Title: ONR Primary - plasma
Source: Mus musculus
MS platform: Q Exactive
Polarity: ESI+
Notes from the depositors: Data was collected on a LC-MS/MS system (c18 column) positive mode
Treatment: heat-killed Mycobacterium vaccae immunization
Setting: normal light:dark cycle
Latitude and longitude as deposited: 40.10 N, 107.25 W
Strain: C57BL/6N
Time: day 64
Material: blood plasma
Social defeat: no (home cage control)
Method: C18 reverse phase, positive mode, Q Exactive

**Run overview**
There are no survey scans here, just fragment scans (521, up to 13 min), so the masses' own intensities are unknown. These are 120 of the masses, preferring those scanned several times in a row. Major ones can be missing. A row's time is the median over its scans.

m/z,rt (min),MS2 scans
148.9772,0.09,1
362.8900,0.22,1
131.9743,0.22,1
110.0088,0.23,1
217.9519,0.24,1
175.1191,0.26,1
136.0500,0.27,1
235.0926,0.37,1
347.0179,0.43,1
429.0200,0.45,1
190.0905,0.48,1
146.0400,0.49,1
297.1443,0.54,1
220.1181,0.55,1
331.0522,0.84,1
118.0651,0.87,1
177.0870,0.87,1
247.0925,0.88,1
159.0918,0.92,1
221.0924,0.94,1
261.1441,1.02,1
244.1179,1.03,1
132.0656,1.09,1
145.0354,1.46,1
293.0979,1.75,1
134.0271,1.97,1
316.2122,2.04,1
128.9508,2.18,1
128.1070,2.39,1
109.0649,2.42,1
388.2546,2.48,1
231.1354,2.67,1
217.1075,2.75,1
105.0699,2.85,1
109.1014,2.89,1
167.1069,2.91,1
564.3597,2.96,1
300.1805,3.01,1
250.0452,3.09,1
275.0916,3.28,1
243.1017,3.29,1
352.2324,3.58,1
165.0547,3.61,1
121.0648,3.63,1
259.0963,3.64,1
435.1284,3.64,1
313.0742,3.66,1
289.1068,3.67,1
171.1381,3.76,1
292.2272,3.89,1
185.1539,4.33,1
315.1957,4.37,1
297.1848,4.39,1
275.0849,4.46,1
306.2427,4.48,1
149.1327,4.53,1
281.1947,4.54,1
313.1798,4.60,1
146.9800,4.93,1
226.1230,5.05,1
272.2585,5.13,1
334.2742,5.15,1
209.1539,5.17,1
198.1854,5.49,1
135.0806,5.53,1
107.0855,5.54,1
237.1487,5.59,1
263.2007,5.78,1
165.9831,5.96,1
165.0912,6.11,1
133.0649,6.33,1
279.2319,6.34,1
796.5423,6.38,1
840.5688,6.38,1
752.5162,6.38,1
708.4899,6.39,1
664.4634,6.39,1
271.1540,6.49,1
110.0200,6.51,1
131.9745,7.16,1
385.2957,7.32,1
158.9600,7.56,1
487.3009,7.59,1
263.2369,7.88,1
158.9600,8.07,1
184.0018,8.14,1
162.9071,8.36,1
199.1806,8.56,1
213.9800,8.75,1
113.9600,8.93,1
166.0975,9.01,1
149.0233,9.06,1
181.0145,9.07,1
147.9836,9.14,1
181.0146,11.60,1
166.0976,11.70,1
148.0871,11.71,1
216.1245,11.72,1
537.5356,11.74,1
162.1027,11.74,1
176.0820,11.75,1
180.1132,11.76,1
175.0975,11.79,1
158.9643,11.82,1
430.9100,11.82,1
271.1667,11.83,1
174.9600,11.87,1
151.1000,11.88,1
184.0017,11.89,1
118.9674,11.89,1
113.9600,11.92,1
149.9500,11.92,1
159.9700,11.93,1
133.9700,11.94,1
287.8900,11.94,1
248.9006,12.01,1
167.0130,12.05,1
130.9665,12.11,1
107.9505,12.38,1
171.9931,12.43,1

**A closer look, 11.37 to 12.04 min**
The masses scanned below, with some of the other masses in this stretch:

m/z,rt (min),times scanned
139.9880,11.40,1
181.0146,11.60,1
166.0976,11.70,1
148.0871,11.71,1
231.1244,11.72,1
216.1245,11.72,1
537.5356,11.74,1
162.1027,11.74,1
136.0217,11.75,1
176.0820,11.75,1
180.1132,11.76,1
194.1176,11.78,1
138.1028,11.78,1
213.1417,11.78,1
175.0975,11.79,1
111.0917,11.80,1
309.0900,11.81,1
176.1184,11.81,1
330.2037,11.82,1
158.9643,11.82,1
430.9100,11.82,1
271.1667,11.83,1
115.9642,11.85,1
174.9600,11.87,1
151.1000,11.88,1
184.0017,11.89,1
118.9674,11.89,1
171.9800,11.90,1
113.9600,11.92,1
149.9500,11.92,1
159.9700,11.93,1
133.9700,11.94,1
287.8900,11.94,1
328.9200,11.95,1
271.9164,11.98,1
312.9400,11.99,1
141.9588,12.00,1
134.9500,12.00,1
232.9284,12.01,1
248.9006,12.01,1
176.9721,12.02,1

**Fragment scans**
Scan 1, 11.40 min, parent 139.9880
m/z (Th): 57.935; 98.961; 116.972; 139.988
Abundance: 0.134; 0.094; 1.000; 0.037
Reads as inorganic or metal-containing ion. Estimated probability 0.80.

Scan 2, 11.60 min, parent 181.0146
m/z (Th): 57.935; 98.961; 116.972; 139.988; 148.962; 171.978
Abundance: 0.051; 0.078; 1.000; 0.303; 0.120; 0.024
Reads as inorganic or metal-containing ion. Estimated probability 0.80.

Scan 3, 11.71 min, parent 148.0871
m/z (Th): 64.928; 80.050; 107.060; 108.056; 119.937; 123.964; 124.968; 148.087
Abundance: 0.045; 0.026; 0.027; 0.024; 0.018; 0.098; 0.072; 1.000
Likely formula C8H9N3 ([M+H]+, ion C8H10N3+).

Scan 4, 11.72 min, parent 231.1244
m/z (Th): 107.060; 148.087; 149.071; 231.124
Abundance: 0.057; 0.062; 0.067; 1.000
Tentative composition C12H15N4O+. Estimated probability 0.57.
Peak assignments: 231.124: C12H15N4O+ precursor; 149.071: C8H9N2O+ (loss of C4H6N2); 148.087: C8H10N3+ (loss of C4H5NO); 107.060: C6H7N2+

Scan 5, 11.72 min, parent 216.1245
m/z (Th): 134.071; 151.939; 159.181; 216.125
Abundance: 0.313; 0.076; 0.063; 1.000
Likely formula C11H13N5 ([M+H]+, ion C11H14N5+). Estimated probability 0.90.
Peak assignments: 216.125: C11H14N5+ precursor; 134.071: C7H8N3+ (loss of C4H6N2)

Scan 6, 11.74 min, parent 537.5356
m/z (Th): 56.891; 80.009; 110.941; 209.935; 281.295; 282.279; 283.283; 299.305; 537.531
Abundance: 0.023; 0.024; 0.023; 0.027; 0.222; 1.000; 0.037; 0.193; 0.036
[M+H]+ of C34H68N2O2; a weak lead is N-[2-(hexadecanoylamino)ethyl]hexadecanamide, CCCCCCCCCCCCCCCC(=O)NCCNC(=O)CCCCCCCCCCCCCCC or something close to it. Estimated probability 0.68.
Peak assignments: 537.531: C34H69N2O2+ precursor; 299.305: C18H39N2O+; 282.279: C18H36NO+; 281.295: C18H37N2+

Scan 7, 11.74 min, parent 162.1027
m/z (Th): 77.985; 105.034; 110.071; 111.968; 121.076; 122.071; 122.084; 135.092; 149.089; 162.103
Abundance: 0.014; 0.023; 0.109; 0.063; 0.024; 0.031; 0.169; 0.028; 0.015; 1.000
Likely formula C9H11N3 ([M+H]+, ion C9H12N3+). Estimated probability 0.76.
Peak assignments: 162.103: C9H12N3+ precursor; 135.092: C8H11N2+ (loss of HCN); 122.084: C7H10N2+•; 122.071: C6H8N3+ (loss of C3H4); 121.076: C7H9N2+ (loss of C2H3N); 110.071: C5H8N3+ (loss of C4H4)

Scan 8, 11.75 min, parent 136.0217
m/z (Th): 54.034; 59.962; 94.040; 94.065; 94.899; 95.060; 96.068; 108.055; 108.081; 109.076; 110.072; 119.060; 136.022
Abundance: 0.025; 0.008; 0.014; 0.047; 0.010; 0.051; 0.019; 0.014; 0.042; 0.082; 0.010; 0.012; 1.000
No confident formula. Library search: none.

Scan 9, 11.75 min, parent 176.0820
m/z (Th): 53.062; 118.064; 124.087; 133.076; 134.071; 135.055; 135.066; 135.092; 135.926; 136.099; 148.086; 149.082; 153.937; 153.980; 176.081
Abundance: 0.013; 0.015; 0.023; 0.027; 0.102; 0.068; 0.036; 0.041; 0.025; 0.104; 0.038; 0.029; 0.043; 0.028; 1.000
The ion is C9H10N3O+.

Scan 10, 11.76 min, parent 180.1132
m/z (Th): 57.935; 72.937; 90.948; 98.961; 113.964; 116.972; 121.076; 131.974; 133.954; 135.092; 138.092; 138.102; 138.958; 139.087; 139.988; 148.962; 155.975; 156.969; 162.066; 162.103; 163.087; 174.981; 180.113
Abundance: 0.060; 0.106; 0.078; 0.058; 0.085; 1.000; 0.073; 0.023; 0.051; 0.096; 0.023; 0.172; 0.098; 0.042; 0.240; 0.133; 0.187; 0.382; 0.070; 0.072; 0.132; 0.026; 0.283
Tentative composition C9H14N3O+. A better scan would help confirm this. Much of the strong signal is not assigned to this ion.

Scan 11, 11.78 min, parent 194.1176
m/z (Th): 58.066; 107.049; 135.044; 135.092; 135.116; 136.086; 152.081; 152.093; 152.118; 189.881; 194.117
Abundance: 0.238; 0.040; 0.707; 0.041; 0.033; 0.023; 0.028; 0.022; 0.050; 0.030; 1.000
Likely formula C11H15NO2 ([M+H]+, ion C11H16NO2+). A better scan would help confirm this. Estimated probability 0.73.
Peak assignments: 194.117: C11H16NO2+ precursor; 135.116: C10H15+ (loss of CHNO2); 135.044: C8H7O2+ (loss of C3H9N); 107.049: C7H7O+ (loss of C4H9NO); 58.066: C3H8N+

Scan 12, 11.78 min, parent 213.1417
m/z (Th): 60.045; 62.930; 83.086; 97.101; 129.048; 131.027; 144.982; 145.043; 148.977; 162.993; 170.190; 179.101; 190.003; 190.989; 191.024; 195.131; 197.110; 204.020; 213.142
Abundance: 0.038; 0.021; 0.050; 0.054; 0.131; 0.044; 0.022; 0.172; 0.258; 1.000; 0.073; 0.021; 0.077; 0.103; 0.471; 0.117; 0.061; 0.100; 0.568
Neutral losses: H2O to 195.131. By mass alone: 97.101 C7H13+. No confident formula. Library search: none.

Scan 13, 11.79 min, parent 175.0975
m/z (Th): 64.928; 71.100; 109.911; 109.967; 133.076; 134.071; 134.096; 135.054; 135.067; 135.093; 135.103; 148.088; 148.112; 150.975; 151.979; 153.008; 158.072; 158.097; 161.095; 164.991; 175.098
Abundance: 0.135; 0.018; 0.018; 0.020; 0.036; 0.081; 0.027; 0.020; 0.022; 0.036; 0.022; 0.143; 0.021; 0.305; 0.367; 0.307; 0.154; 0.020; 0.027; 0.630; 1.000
The ion is C9H11N4+. A better scan would help confirm this.

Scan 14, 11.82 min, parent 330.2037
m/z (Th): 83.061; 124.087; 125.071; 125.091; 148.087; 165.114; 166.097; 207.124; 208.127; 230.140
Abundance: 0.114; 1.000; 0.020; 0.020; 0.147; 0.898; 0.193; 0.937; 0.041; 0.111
By mass alone: 166.097 C8H12N3O+, 165.114 C8H13N4+, 124.087 C6H10N3+, 83.061 C4H7N2+. Formula candidates: C16H24N7O+, score 0.18. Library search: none.

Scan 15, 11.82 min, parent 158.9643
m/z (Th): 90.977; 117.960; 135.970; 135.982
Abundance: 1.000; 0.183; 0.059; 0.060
Reads as salt cluster ion. Estimated probability 0.80.

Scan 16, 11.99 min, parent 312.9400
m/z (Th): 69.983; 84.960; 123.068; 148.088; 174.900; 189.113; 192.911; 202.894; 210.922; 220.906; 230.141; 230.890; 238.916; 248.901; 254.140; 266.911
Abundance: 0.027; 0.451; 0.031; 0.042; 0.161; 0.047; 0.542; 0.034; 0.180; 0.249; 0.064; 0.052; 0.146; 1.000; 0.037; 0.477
Reads as inorganic or metal-containing ion. Estimated probability 0.80.

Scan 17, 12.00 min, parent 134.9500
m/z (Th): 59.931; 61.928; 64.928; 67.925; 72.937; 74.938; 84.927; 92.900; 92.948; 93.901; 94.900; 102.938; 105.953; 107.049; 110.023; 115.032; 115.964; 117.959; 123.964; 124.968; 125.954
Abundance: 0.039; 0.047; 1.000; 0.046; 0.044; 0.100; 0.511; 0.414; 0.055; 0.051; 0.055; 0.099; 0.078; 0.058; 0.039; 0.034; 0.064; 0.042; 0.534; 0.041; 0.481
Reads as inorganic or metal-containing ion. Estimated probability 0.80.

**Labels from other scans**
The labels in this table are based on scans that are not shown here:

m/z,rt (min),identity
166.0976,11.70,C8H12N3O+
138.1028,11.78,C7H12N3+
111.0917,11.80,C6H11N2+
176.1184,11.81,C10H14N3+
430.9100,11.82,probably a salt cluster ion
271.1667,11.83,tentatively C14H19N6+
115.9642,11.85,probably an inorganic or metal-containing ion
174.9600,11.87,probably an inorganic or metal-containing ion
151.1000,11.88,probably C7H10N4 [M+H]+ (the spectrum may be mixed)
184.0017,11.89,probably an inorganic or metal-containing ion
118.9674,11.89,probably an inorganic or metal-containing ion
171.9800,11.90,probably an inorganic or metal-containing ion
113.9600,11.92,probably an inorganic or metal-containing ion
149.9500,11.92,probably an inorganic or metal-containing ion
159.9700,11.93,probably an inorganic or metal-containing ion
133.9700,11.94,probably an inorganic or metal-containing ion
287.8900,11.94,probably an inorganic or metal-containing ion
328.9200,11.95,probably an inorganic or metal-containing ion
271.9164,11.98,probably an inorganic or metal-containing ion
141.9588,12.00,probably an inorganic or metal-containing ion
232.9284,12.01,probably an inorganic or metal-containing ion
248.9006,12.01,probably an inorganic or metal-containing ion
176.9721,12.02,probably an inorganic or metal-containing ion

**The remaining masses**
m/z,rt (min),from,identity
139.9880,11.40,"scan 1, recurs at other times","probably an inorganic or metal-containing ion (perhaps background, or a peak's tail)"
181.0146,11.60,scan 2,probably an inorganic or metal-containing ion
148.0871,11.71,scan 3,probably C8H9N3 [M+H]+
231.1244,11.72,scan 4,tentatively C12H15N4O+
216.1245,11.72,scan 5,probably C11H13N5 [M+H]+
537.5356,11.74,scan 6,"tentatively N-[2-(hexadecanoylamino)ethyl]hexadecanamide or an isomer, C34H68N2O2 [M+H]+, usually a lab contaminant"
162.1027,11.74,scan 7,probably C9H11N3 [M+H]+
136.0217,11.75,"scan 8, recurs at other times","unlabelled (perhaps background, or a peak's tail)"
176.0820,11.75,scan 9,probably C9H10N3O+
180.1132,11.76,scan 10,tentatively C9H14N3O+ (the spectrum may be mixed)
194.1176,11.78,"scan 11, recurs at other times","probably C11H15NO2 [M+H]+ (perhaps background, or a peak's tail)"
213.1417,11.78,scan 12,unlabelled
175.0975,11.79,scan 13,probably C9H11N4+
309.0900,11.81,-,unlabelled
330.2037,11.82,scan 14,unlabelled
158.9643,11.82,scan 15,probably a salt cluster ion
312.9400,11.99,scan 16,probably an inorganic or metal-containing ion
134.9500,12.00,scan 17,probably an inorganic or metal-containing ion